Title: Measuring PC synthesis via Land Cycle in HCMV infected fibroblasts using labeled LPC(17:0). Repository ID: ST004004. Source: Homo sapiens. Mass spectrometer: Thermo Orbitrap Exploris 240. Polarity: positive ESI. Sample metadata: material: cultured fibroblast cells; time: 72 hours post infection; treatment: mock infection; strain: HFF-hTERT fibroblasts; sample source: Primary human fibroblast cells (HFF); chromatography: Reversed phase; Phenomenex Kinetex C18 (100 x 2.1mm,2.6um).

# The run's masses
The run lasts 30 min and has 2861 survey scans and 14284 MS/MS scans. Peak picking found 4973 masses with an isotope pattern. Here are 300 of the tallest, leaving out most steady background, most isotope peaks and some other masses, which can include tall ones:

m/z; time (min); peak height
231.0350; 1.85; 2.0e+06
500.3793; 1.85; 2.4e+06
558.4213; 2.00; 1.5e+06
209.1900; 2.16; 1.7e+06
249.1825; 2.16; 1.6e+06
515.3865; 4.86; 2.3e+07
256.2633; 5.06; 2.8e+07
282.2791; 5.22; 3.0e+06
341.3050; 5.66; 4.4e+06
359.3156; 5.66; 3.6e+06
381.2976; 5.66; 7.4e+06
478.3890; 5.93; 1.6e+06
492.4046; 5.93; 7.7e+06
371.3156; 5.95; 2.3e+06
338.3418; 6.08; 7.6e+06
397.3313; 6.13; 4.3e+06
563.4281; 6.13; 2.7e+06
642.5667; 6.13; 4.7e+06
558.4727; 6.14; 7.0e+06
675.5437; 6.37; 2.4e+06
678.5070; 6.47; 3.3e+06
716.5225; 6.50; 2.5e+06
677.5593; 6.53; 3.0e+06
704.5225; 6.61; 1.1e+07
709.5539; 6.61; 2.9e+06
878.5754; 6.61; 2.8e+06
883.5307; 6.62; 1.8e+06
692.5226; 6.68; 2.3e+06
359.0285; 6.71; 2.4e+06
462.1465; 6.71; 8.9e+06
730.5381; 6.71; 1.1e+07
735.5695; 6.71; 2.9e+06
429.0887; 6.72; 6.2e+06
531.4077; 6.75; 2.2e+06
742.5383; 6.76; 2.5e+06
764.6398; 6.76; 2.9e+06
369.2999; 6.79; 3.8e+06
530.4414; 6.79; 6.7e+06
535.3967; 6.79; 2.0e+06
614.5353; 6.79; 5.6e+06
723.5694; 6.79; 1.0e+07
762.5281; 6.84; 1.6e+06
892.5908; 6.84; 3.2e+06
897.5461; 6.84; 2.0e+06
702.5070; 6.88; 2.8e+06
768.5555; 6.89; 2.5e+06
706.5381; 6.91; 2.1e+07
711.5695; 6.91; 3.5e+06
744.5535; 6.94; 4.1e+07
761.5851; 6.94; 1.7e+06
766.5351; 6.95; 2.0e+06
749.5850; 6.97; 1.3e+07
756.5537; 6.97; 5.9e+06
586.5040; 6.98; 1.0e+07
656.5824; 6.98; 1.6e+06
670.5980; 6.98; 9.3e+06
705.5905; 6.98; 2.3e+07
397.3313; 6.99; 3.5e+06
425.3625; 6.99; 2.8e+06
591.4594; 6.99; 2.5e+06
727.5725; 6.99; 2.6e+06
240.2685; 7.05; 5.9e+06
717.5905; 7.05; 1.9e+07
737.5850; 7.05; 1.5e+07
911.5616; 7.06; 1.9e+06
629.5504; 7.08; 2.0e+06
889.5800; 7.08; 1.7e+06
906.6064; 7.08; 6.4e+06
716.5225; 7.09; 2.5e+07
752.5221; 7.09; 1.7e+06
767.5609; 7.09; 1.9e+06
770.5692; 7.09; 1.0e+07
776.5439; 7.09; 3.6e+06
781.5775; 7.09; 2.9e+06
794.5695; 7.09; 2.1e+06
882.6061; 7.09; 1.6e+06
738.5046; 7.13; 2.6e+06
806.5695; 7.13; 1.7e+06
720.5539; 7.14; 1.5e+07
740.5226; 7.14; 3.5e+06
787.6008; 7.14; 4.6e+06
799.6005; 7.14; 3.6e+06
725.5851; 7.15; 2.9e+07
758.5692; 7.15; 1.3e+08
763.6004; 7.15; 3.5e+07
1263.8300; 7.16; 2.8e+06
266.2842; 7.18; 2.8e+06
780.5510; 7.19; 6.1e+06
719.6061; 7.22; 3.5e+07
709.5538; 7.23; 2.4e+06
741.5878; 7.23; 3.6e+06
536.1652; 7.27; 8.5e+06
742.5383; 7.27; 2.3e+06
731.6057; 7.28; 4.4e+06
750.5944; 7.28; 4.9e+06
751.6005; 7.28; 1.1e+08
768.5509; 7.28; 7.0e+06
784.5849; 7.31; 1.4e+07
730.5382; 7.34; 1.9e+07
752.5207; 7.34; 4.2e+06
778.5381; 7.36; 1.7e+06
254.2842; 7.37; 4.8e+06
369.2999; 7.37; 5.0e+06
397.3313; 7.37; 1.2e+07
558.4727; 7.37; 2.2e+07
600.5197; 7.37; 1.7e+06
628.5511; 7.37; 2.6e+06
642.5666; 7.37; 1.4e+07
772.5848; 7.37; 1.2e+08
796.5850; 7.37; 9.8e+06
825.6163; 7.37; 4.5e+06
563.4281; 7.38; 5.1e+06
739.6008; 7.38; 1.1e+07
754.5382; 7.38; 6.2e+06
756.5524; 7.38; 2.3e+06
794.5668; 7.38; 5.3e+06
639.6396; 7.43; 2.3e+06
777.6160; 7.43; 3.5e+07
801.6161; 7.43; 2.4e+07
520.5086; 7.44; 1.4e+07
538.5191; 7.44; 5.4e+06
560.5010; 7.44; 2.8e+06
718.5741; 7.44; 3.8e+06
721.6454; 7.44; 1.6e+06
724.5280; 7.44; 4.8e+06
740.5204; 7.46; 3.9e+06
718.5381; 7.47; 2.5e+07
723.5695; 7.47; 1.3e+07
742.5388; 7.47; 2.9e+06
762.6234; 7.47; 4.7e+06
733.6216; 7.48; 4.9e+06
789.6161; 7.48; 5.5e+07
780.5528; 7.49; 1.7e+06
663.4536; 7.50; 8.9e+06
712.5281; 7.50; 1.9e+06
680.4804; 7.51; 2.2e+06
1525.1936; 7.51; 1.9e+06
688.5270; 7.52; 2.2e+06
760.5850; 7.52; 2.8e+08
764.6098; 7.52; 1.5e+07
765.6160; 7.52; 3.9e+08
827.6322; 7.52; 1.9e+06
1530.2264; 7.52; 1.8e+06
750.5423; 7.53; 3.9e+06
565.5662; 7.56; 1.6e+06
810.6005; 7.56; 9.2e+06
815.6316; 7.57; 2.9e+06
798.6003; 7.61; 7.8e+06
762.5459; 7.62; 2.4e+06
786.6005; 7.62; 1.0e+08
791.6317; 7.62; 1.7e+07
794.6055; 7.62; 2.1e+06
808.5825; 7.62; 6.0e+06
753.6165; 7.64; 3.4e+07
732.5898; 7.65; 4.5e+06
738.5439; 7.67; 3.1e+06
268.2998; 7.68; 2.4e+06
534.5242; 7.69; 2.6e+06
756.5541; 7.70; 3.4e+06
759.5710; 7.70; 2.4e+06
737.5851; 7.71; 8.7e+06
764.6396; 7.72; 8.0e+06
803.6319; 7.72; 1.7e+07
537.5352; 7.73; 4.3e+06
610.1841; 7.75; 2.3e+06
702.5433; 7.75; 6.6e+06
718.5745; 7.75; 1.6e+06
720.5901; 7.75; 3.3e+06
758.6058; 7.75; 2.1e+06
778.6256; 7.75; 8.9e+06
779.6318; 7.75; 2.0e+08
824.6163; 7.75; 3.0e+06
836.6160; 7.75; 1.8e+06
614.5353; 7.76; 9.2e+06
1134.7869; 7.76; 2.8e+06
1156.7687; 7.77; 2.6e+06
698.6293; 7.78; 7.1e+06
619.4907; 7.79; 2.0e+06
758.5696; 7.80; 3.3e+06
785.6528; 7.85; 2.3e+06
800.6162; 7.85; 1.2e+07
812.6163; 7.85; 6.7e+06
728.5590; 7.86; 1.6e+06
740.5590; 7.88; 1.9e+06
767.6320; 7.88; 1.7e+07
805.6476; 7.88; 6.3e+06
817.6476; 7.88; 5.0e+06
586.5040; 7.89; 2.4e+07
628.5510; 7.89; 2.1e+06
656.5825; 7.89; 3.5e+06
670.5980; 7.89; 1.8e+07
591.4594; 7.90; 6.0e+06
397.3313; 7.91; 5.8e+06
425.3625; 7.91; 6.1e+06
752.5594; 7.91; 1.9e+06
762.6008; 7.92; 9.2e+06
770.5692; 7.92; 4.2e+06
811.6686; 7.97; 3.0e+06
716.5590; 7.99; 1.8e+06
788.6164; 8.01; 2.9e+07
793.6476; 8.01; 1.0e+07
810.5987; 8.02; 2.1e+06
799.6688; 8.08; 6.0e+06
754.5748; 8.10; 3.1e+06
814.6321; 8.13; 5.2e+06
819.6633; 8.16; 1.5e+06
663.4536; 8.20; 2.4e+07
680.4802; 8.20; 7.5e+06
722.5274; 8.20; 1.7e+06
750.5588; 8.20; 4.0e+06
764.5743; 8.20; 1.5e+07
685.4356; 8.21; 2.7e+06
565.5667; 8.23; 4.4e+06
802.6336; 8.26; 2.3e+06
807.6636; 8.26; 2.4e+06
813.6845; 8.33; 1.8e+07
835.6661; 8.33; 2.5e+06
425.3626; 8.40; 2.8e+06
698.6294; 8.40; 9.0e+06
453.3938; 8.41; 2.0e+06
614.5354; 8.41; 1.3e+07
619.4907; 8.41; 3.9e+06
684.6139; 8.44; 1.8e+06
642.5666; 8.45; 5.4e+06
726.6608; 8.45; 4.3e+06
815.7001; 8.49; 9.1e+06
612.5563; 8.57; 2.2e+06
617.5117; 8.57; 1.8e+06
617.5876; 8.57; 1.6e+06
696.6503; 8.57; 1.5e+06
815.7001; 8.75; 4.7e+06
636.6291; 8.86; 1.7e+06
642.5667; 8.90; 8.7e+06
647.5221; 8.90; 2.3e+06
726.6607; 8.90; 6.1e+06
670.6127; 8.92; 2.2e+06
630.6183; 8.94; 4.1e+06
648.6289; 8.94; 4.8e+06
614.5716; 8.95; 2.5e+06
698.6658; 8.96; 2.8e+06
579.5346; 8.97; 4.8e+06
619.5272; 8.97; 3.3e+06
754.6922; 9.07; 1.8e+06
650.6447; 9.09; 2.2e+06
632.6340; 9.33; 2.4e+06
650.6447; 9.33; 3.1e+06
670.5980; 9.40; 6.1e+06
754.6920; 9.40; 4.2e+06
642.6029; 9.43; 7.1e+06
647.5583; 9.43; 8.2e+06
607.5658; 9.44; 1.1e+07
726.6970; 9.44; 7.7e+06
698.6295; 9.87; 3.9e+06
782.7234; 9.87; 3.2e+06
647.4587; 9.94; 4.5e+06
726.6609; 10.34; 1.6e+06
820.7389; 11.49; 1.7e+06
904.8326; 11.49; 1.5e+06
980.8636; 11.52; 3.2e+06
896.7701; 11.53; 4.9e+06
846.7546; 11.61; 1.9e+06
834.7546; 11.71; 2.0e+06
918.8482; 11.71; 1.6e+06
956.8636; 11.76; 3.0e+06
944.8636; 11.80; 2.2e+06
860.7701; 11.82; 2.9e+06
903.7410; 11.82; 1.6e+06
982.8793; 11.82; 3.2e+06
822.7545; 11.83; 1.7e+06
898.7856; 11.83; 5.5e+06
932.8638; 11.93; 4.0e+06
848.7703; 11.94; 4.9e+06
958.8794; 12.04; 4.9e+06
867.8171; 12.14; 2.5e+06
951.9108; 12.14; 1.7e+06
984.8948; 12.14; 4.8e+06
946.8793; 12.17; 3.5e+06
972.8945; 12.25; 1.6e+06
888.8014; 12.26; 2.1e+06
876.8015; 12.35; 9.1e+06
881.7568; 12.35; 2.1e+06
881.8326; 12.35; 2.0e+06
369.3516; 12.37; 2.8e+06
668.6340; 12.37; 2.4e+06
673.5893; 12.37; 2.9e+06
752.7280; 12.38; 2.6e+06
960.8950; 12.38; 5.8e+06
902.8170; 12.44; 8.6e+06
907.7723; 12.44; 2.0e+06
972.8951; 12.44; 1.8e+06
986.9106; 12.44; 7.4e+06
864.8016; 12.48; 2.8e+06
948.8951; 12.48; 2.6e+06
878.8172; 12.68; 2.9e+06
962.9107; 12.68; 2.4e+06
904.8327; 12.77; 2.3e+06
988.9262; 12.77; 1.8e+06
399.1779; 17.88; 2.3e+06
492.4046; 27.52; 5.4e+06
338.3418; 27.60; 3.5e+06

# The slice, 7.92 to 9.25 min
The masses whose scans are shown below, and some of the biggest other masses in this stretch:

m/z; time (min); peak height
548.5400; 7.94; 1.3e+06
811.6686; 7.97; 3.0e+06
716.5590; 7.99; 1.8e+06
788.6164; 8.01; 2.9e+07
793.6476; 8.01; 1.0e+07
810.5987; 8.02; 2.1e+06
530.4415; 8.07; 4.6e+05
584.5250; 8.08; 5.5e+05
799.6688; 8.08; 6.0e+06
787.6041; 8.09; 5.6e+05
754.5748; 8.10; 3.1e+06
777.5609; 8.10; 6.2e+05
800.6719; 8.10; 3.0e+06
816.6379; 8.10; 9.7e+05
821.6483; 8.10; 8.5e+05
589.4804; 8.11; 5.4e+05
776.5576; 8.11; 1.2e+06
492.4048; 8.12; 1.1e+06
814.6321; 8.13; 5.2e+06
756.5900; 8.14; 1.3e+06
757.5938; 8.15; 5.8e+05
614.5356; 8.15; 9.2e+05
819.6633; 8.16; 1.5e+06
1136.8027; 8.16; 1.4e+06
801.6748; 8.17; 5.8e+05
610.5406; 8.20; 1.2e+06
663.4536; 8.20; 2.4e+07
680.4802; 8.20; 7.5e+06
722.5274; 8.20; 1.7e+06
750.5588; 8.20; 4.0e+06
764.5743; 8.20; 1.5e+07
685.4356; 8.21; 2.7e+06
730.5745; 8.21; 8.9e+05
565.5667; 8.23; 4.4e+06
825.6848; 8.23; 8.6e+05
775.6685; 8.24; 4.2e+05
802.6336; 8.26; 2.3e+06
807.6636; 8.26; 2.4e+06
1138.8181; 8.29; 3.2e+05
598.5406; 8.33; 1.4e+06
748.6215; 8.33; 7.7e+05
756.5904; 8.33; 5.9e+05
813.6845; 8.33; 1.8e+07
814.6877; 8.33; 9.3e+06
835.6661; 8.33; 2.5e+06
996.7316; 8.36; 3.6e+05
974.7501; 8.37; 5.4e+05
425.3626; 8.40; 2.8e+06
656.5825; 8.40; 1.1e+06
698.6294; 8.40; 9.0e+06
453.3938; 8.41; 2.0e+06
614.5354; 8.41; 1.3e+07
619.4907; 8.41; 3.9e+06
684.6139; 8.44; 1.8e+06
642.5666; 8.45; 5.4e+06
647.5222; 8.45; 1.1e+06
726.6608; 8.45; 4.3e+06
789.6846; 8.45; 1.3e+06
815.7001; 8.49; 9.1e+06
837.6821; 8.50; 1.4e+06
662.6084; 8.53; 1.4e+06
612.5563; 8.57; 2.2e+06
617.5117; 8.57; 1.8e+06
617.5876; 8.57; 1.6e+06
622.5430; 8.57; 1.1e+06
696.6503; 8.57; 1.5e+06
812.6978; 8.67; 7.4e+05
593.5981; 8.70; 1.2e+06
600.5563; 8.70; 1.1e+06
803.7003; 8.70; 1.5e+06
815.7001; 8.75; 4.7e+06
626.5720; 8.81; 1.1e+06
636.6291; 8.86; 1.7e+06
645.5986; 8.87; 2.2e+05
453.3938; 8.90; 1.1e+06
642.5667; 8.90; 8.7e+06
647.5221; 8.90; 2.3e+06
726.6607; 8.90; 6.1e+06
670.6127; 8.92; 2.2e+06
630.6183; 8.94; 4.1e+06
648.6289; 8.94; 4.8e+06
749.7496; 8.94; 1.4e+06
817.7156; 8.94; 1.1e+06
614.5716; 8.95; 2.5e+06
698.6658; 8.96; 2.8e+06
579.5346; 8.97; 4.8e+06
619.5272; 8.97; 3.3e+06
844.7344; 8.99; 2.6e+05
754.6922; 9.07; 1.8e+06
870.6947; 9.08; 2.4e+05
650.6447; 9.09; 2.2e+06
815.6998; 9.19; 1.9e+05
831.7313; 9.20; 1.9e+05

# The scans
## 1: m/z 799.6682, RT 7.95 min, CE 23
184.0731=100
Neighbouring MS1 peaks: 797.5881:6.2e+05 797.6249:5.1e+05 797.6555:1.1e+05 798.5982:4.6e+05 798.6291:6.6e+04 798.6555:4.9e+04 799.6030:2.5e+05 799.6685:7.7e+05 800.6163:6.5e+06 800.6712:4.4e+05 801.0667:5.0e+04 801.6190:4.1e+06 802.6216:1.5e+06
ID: Lipid SM 41:2;O2 (C46H91N2O6P, [M+H]+); chains and positions are not fixed. Estimated probability 0.99.
Peak assignments:
m/z 184.0731 C5H15NO4P+

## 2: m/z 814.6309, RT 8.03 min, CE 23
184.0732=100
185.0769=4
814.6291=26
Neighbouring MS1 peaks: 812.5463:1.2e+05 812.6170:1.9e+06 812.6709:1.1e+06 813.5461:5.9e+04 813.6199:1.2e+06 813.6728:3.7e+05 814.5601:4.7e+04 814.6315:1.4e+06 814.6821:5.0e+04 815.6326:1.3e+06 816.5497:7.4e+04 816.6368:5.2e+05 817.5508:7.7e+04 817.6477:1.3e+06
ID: PC 38:2, C46H88NO8P, [M+H]+; phosphatidylcholine by its class-specific fragments. Sum composition; the individual chains are not resolved.
Peak assignments:
m/z 814.6291 C46H89NO8P+ precursor
m/z 184.0732 C5H15NO4P+

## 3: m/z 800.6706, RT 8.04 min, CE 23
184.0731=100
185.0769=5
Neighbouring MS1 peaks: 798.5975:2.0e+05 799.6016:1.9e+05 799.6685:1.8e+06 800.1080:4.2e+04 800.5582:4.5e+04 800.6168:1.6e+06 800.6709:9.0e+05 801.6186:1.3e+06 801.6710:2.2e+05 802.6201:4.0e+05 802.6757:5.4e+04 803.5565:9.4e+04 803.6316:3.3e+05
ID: Likely the lipid SM 41:2;O2 (C46H91N2O6P, [M+H]+). What was isolated is the M+1 isotope of that ion. Estimated probability 0.83. The spectrum may be mixed.

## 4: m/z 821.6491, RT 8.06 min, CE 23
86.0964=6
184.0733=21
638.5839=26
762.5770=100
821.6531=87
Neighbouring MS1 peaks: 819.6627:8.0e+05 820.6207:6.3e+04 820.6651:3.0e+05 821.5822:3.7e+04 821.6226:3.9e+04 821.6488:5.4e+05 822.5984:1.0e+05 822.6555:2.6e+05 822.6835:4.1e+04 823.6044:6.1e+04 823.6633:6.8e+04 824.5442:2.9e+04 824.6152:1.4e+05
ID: Elutes with scan 1, and together they fit one molecule, C46H91N2O6P, as [M+H]+ there and [M+Na]+ here. Likely the lipid SM 41:2;O2 (C46H91N2O6P, [M+Na]+). Estimated probability 0.88.
Peak assignments:
m/z 821.6531 C46H91N2NaO6P+ precursor
m/z 762.5770 C43H82NNaO6P+ (loss of C3H9N)
m/z 638.5839 C41H77NNaO2+
m/z 86.0964 C5H12N+

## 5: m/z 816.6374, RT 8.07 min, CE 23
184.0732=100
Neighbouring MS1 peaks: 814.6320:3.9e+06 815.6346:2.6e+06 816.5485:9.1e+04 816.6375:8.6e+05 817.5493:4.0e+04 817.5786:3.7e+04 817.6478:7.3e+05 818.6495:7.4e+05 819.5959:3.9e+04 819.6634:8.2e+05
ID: Tentatively the lipid PC 38:2 (C46H88NO8P, [M+H]+). What was isolated is the M+2 isotope of that ion. Estimated probability 0.70.

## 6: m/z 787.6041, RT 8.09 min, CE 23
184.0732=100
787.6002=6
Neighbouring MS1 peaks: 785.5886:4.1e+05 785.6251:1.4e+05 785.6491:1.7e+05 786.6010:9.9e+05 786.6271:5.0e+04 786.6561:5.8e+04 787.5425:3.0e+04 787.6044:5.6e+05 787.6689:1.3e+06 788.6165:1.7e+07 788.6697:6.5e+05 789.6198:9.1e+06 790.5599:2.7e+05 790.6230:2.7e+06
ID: The ion is C44H85NO8P+. Estimated probability 0.98. Likely class: Glycerophospholipids. What was isolated is the M+1 isotope of that ion. The spectrum may be mixed.

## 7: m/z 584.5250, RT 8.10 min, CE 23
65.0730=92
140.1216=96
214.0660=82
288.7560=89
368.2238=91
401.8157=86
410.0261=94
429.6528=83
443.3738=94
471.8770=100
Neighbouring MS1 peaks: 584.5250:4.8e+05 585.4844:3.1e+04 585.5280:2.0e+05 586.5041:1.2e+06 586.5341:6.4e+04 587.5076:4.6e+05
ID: The ion is C35H70NO5+. This scan alone may not settle the call. Much of the strong signal is not assigned to this ion.

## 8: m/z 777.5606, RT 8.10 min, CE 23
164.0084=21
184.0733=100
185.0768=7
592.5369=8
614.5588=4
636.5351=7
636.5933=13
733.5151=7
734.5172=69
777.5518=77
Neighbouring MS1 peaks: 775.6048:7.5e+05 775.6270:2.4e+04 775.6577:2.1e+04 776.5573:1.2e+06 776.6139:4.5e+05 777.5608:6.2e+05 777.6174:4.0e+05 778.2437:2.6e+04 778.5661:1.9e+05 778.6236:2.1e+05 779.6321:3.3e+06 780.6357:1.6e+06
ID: Tentative composition C45H79NO7P+. What was isolated is the M+1 isotope of that ion.

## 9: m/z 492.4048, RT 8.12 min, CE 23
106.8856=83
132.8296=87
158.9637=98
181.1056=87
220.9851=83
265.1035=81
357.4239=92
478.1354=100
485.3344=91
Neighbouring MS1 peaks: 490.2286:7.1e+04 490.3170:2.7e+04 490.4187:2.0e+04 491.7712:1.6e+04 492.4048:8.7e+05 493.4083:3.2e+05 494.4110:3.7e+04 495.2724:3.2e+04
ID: Tentative composition C30H54NO4+. This scan alone may not settle the call. Much of the strong signal is not assigned to this ion.

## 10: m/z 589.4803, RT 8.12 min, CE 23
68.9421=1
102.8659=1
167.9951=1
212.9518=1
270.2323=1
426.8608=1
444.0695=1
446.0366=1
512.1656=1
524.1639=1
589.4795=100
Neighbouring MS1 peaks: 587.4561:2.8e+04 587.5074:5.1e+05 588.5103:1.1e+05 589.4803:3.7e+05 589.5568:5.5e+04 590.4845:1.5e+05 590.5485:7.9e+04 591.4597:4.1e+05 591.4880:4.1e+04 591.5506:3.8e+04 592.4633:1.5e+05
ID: Tentative composition C35H66NaO5+. Another ion of the same compound would help confirm this.

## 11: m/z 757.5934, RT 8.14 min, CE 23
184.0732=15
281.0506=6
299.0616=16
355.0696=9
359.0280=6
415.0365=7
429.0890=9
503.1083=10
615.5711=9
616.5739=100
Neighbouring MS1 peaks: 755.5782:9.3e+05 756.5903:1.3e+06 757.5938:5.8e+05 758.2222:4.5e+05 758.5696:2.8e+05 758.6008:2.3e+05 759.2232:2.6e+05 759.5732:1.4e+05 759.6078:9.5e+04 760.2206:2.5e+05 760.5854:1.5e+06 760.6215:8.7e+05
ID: Tentative composition C43H83NO7P+. What was isolated is the M+1 isotope of that ion.

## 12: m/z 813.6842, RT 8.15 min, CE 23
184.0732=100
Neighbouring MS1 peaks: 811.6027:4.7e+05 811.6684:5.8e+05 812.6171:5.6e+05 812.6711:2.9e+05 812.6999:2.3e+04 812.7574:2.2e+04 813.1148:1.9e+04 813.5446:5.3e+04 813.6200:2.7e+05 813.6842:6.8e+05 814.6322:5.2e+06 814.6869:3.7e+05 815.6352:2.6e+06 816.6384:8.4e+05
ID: C47H94N2O6P+; most likely C47H93N2O6P as [M+H]+. No structure assigned. Estimated probability 0.97. Likely class: Sphingolipids.
Peak assignments:
m/z 184.0732 C5H15NO4P+

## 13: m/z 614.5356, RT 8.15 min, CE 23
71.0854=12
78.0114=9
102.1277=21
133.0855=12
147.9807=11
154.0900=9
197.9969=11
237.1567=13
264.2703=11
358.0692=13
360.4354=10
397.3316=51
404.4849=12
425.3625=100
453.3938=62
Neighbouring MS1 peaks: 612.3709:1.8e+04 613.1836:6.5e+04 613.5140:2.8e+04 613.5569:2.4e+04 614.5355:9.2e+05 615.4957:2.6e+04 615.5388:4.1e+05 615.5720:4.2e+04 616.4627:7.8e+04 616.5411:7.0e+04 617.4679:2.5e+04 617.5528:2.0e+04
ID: The ion is C36H72NO6+. Estimated probability 1.00. Likely class: Glycerolipids.
Peak assignments:
m/z 453.3938 C28H53O4+
m/z 425.3625 C26H49O4+
m/z 397.3316 C24H45O4+
m/z 71.0854 C5H11+

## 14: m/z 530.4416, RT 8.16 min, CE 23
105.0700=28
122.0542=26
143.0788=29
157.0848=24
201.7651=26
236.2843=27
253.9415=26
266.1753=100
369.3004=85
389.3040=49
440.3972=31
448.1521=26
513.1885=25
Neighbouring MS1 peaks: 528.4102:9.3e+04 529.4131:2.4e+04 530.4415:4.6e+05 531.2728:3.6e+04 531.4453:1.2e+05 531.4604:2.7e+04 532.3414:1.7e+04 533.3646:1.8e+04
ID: The ion is C30H60NO6+. This scan alone may not settle the call.

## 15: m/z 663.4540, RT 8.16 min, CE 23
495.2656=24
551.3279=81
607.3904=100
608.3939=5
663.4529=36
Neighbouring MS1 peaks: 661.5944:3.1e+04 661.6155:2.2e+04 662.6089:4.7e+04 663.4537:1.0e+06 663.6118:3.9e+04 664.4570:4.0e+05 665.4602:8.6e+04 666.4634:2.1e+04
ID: Likely Tris(2,4-di-tert-butylphenyl)phosphate, CC(C)(C)c1ccc(OP(=O)(Oc2ccc(C(C)(C)C)cc2C(C)(C)C)Oc2ccc(C(C)(C)C)cc2C(C)(C)C)c(C(C)(C)C)c1 (C42H63O4P, [M+H]+). Estimated probability 0.78. Likely class: Organic phosphoric acids and derivatives.
Ranked candidates for C42H63O4P [M+H]+:
Tris(2,4-di-tert-butylphenyl)phosphate, CC(C)(C)c1ccc(OP(=O)(Oc2ccc(C(C)(C)C)cc2C(C)(C)C)Oc2ccc(C(C)(C)C)cc2C(C)(C)C)c(C(C)(C)C)c1: 0.78
none of these: 0.22
Peak assignments:
m/z 663.4529 C42H64O4P+ precursor
m/z 607.3904 C38H56O4P+ (loss of C4H8)
m/z 551.3279 C34H48O4P+
m/z 495.2656 C30H40O4P+

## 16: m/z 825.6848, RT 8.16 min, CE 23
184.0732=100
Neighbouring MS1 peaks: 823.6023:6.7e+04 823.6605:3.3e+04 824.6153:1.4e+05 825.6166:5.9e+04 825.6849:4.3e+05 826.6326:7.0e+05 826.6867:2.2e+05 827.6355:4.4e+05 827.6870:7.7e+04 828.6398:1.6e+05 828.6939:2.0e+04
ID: Tentative composition C48H94N2O6P+. Estimated probability 0.66.
Peak assignments:
m/z 184.0732 C5H15NO4P+

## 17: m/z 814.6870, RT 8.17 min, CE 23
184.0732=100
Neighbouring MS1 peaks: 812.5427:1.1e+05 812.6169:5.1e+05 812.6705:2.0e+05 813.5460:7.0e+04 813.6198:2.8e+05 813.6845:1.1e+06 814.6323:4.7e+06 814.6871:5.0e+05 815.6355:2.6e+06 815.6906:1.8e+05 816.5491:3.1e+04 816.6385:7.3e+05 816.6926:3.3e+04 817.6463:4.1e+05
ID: Likely the lipid SM 42:2;O2 (C47H93N2O6P, [M+H]+). What was isolated is the M+1 isotope of that ion. Estimated probability 0.83. The spectrum may be mixed.

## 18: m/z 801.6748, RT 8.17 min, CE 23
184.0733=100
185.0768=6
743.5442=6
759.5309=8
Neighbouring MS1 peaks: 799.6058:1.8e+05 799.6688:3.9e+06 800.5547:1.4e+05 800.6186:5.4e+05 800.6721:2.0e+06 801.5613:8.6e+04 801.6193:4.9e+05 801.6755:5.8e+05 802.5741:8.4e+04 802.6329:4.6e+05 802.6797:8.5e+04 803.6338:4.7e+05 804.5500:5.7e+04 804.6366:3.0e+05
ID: Lipid SM 41:2;O2 (C46H91N2O6P, [M+H]+); chains and positions are not fixed. What was isolated is the M+2 isotope of that ion. Estimated probability 0.93.

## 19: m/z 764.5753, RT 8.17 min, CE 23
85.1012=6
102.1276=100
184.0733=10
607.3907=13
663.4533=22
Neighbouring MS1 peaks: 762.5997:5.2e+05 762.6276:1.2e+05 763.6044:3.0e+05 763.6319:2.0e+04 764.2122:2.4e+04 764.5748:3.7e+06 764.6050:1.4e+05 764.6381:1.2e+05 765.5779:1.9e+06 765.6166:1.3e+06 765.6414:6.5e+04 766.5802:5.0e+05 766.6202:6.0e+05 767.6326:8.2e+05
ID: Formula: undetermined. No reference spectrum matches.

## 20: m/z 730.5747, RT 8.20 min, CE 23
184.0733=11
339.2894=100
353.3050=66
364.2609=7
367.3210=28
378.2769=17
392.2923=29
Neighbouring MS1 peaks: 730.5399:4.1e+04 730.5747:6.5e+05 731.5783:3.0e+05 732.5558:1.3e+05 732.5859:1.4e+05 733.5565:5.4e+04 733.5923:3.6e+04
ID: The ion is C41H81NO7P+. Estimated probability 1.00. Likely class: Glycerophospholipids.
Peak assignments:
m/z 392.2923 C20H43NO4P+
m/z 378.2769 C19H41NO4P+
m/z 367.3210 C23H43O3+
m/z 364.2609 C18H39NO4P+
m/z 353.3050 C22H41O3+
m/z 339.2894 C21H39O3+
m/z 184.0733 C5H15NO4P+

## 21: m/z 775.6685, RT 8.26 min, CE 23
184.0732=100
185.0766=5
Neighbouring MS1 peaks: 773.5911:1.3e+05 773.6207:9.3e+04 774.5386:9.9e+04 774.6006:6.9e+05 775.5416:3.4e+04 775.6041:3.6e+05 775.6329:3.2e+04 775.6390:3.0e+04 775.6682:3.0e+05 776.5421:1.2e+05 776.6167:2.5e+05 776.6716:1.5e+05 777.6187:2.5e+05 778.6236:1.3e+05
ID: C44H92N2O6P+; most likely C44H91N2O6P as [M+H]+. No structure assigned. Estimated probability 0.97. Likely class: Sphingolipids.
Peak assignments:
m/z 184.0732 C5H15NO4P+

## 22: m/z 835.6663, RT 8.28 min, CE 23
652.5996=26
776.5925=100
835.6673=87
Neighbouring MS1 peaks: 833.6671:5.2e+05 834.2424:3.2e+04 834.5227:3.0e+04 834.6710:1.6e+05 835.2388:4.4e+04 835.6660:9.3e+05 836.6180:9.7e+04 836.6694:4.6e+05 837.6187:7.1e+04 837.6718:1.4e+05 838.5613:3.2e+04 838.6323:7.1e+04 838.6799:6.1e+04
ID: Comes out with scan 12, and the two masses fit one molecule, C47H93N2O6P, as [M+H]+ there and [M+Na]+ here. Lipid SM 42:2;O2 (C47H93N2O6P, [M+Na]+); chains and positions are not fixed. Estimated probability 0.95.
Peak assignments:
m/z 835.6673 C47H93N2NaO6P+ precursor
m/z 776.5925 C44H84NNaO6P+ (loss of C3H9N)
m/z 652.5996 C42H79NNaO2+

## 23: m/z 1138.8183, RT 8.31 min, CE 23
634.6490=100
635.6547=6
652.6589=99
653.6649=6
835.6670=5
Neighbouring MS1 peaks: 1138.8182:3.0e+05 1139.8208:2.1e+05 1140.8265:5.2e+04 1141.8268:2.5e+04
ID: C60H116NO18+; most likely C60H115NO18 as [M+H]+. No structure assigned. Estimated probability 0.94. Likely class: Sphingolipids.
Ranked candidates for C60H115NO18 [M+H]+:
Gb3Cer d18:0/24:0, CCCCCCCCCCCCCCCCCCCCCCCC(=O)NC(COC1OC(CO)C(OC2OC(CO)C(OC3OC(CO)C(O)C(O)C3O)C(O)C2O)C(O)C1O)C(O)CCCCCCCCCCCCCCC: 0.17
iGb3Cer d18:0/24:0, CCCCCCCCCCCCCCCCCCCCCCCC(=O)NC(COC1OC(CO)C(OC2OC(CO)C(O)C(OC3OC(CO)C(O)C(O)C3O)C2O)C(O)C1O)C(O)CCCCCCCCCCCCCCC: 0.14
none of these: 0.69
Peak assignments:
m/z 652.6589 C42H86NO3+
m/z 634.6490 C42H84NO2+

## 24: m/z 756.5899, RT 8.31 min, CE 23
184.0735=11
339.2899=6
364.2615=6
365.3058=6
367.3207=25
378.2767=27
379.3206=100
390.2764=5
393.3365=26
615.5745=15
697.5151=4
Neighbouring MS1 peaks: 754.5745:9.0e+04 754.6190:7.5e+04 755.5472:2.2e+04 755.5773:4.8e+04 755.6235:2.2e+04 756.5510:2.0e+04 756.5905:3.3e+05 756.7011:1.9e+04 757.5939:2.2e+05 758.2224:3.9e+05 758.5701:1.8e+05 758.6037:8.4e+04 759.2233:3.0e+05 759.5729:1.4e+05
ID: The ion is C43H83NO7P+. Estimated probability 0.97. Likely class: Glycerophospholipids.
Peak assignments:
m/z 697.5151 C40H74O7P+ (loss of C3H9N)
m/z 393.3365 C25H45O3+
m/z 390.2764 C20H41NO4P+
m/z 379.3206 C24H43O3+
m/z 378.2767 C19H41NO4P+
m/z 367.3207 C23H43O3+
m/z 365.3058 C23H41O3+
m/z 364.2615 C18H39NO4P+
m/z 339.2899 C21H39O3+
m/z 184.0735 C5H15NO4P+

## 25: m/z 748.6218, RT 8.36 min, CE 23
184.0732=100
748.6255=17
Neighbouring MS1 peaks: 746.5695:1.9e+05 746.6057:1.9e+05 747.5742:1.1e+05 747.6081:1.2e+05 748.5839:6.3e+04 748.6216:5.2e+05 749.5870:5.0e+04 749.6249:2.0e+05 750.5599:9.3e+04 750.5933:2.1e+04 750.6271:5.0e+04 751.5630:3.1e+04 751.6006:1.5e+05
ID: Lipid PC O-34:0 (C42H86NO7P, [M+H]+); chains and positions are not fixed. Estimated probability 1.00.
Peak assignments:
m/z 748.6255 C42H87NO7P+ precursor
m/z 184.0732 C5H15NO4P+

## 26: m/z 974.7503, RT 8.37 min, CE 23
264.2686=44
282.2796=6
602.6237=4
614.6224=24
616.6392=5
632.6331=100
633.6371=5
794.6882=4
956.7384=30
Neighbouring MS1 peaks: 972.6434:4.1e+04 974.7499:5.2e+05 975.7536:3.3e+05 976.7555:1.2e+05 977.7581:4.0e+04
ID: [M+H]+ of Hex2Cer 18:1;O2/24:0, C54H103NO13; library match, given at the level the spectrum supports. Double-bond positions are not determined. Compound class: dihexosylceramide.
Peak assignments:
m/z 794.6882 C48H92NO7+
m/z 632.6331 C42H82NO2+
m/z 614.6224 C42H80NO+
m/z 602.6237 C41H80NO+
m/z 282.2796 C18H36NO+
m/z 264.2686 C18H34N+

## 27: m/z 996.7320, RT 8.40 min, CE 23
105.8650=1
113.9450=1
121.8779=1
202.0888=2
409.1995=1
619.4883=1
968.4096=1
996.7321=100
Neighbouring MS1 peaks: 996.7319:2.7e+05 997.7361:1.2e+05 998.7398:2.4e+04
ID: Comes out with scan 26, and the two masses fit one molecule, C54H103NO13, as [M+H]+ there and [M+Na]+ here. So this ion is probably C54H103NNaO13+.

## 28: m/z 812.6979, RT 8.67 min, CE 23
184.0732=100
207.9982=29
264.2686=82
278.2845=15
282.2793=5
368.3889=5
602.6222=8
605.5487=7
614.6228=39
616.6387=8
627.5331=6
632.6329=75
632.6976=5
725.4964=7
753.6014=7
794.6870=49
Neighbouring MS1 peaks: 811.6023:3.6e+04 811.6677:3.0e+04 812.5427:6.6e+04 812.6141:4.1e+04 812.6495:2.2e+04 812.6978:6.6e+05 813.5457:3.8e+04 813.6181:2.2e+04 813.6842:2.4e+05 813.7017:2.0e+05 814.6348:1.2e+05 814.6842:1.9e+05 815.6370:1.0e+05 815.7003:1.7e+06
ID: hexosylceramide; HexCer 18:1;O2/24:0; C48H93NO8; [M+H]+.
Peak assignments:
m/z 794.6870 C48H92NO7+ (loss of H2O)
m/z 632.6329 C42H82NO2+
m/z 616.6387 C42H82NO+
m/z 614.6228 C42H80NO+
m/z 605.5487 C39H73O4+
m/z 602.6222 C41H80NO+
m/z 368.3889 C24H50NO+
m/z 282.2793 C18H36NO+
m/z 278.2845 C19H36N+
m/z 264.2686 C18H34N+

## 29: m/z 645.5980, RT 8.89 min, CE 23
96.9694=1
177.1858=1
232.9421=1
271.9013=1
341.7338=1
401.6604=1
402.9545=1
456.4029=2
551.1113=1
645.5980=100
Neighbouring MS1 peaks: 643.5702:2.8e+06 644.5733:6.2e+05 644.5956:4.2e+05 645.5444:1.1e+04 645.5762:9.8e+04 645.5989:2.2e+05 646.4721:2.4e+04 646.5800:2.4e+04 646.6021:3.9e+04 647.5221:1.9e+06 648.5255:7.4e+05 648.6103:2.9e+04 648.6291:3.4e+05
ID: Reads as inorganic or metal-containing ion. Estimated probability 0.65.

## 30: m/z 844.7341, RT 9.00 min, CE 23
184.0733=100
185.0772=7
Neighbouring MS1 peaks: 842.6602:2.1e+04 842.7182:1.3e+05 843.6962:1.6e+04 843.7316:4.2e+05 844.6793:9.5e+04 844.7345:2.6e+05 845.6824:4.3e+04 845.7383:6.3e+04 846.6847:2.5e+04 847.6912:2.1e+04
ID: Lipid SM 44:1;O2 (C49H99N2O6P, [M+H]+); chains and positions are not fixed. What was isolated is the M+1 isotope of that ion. Estimated probability 0.93.

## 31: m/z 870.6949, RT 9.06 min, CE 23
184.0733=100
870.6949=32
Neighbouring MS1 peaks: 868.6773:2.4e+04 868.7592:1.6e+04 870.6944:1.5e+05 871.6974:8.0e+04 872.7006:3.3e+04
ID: Lipid: PC 42:2 (C50H96NO8P, [M+H]+).
Peak assignments:
m/z 870.6949 C50H97NO8P+ precursor
m/z 184.0733 C5H15NO4P+

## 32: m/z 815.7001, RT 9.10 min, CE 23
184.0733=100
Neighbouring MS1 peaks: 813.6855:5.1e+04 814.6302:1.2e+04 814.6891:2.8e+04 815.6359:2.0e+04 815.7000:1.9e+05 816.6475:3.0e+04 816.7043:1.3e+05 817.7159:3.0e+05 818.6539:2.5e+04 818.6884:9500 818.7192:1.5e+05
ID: Lipid: SM 42:1;O2 (C47H95N2O6P, [M+H]+). Sum composition; the individual chains are not resolved.
Peak assignments:
m/z 184.0733 C5H15NO4P+

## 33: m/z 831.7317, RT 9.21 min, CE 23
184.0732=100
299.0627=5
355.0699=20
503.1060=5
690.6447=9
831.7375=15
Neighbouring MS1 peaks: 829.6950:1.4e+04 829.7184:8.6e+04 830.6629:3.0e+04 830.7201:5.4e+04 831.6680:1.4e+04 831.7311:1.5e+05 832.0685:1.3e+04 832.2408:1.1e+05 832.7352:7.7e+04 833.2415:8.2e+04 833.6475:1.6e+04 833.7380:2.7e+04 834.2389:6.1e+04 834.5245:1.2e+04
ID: SM 43:0;O2, C48H99N2O6P, [M+H]+; sphingomyelin by its class-specific fragments.
Peak assignments:
m/z 831.7375 C48H100N2O6P+ precursor
m/z 184.0732 C5H15NO4P+

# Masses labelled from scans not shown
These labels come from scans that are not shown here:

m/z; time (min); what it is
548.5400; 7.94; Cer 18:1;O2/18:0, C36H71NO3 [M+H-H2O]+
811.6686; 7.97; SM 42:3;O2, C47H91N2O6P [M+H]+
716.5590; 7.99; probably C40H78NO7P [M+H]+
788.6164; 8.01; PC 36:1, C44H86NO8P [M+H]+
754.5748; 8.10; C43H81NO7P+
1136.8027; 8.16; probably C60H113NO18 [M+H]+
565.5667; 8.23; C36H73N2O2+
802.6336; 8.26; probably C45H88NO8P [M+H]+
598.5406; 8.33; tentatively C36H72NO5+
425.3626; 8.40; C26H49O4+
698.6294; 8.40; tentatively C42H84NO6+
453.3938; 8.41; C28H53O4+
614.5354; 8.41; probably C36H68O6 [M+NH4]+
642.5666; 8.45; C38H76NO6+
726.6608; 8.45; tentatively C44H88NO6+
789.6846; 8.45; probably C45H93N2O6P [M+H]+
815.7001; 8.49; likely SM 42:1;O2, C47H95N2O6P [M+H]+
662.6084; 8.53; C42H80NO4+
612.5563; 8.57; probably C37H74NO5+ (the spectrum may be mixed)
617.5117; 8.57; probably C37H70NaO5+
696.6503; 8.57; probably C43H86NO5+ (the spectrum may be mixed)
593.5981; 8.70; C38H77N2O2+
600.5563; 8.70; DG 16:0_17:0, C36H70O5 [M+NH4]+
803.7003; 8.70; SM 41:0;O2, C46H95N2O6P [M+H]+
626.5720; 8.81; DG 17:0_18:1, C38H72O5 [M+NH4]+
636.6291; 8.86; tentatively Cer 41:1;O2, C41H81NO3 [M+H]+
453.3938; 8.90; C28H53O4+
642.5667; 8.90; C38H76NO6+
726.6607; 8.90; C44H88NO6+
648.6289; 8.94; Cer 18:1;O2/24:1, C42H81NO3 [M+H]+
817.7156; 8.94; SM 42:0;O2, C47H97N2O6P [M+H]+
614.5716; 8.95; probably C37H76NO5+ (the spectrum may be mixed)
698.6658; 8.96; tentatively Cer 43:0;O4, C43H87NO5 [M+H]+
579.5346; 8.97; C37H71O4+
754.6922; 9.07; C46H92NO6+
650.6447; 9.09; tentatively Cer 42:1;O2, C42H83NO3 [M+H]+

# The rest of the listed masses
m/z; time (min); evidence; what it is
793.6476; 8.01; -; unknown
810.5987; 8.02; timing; probably [M+Na]+ of the molecule that gives 788.6164 (PC 36:1)
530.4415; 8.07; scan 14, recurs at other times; probably C30H60NO6+ (perhaps background, or a peak's tail)
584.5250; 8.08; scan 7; probably C35H70NO5+ (the spectrum may be mixed)
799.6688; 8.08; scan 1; SM 41:2;O2, C46H91N2O6P [M+H]+
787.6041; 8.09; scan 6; perhaps an isotope peak of C44H85NO8P+
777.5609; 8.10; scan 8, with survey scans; probably an isotope peak of 776.5576
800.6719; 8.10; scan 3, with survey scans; probably an isotope peak of 799.6688
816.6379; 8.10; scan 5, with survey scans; probably an isotope peak of 814.6321
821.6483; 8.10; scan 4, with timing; probably [M+Na]+ of the molecule that gives 799.6688 (SM 41:2;O2)
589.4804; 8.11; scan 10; tentatively C35H66NaO5+
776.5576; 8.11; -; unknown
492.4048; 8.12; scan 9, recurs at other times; tentatively C30H54NO4+ (the spectrum may be mixed) (perhaps background, or a peak's tail)
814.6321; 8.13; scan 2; PC 38:2, C46H88NO8P [M+H]+
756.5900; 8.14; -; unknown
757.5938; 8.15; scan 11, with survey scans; probably an isotope peak of 756.5900
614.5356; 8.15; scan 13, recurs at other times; C36H72NO6+ (perhaps background, or a peak's tail)
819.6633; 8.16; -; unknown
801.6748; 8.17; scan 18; perhaps an isotope peak of C46H92N2O6P+
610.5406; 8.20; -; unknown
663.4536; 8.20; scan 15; likely Tris(2,4-di-tert-butylphenyl)phosphate, C42H63O4P [M+H]+, usually a lab contaminant
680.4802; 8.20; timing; probably [M+NH4]+ of the molecule that gives 663.4536 (likely Tris(2,4-di-tert-butylphenyl)phosphate), usually a lab contaminant
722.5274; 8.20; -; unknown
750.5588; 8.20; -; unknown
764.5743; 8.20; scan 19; unknown
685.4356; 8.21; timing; probably [M+Na]+ of the molecule that gives 663.4536 (likely Tris(2,4-di-tert-butylphenyl)phosphate), usually a lab contaminant
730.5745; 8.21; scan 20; C41H81NO7P+
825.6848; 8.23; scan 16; tentatively C48H94N2O6P+
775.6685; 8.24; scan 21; probably C44H91N2O6P [M+H]+
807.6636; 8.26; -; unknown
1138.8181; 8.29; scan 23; probably C60H115NO18 [M+H]+
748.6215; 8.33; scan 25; PC O-34:0, C42H86NO7P [M+H]+
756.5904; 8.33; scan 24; C43H83NO7P+
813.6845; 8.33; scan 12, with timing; probably [M+H]+ of the molecule that gives 835.6661 (SM 42:2;O2)
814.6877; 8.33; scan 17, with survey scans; probably an isotope peak of 813.6845
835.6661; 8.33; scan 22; SM 42:2;O2, C47H93N2O6P [M+Na]+
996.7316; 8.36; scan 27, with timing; probably [M+Na]+ of the molecule that gives 974.7501 (putatively Hex2Cer 18:1;O2/24:0)
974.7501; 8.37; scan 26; putatively Hex2Cer 18:1;O2/24:0, C54H103NO13 [M+H]+
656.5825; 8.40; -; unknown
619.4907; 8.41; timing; probably [M+Na]+ of the molecule that gives 614.5354 (C36H68O6)
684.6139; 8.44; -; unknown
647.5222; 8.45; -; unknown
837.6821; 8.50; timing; probably [M+Na]+ of the molecule that gives 815.7001 (likely SM 42:1;O2)
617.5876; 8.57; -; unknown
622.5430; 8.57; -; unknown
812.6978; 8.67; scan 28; HexCer 18:1;O2/24:0, C48H93NO8 [M+H]+
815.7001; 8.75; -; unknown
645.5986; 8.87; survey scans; probably an isotope peak of 644.5954
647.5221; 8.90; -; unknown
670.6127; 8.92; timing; probably [M+Na]+ of the molecule that gives 648.6289 (Cer 18:1;O2/24:1)
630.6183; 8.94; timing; probably [M+H-H2O]+ of the molecule that gives 648.6289 (Cer 18:1;O2/24:1)
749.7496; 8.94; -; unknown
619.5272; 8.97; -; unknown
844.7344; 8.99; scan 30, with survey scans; probably an isotope peak of 843.7314
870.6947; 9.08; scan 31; PC 42:2, C50H96NO8P [M+H]+
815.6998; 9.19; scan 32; SM 42:1;O2, C47H95N2O6P [M+H]+
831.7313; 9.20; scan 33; SM 43:0;O2, C48H99N2O6P [M+H]+

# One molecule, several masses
- At 8.01 min, 2 masses probably come from one molecule, PC 36:1 (C44H86NO8P): 788.6164 [M+H]+ and 810.5987 [M+Na]+.
- At 8.08 min, 2 masses probably come from one molecule, SM 41:2;O2 (C46H91N2O6P): 799.6688 [M+H]+ and 821.6483 [M+Na]+.
- At 8.20 min, 3 masses probably come from one molecule, likely Tris(2,4-di-tert-butylphenyl)phosphate (C42H63O4P), usually a lab contaminant: 663.4536 [M+H]+, 685.4356 [M+Na]+ and 680.4802 [M+NH4]+.
- At 8.33 min, 2 masses probably come from one molecule, SM 42:2;O2 (C47H93N2O6P): 835.6661 [M+Na]+ and 813.6845 [M+H]+.
- At 8.37 min, 2 masses probably come from one molecule, putatively Hex2Cer 18:1;O2/24:0 (C54H103NO13): 974.7501 [M+H]+ and 996.7316 [M+Na]+.
- At 8.41 min, 2 masses probably come from one molecule, C36H68O6: 614.5354 [M+NH4]+ and 619.4907 [M+Na]+.
- At 8.49 min, 2 masses probably come from one molecule, likely SM 42:1;O2 (C47H95N2O6P): 815.7001 [M+H]+ and 837.6821 [M+Na]+.
- At 8.94 min, 3 masses probably come from one molecule, Cer 18:1;O2/24:1 (C42H81NO3): 648.6289 [M+H]+, 670.6127 [M+Na]+ and 630.6183 [M+H-H2O]+.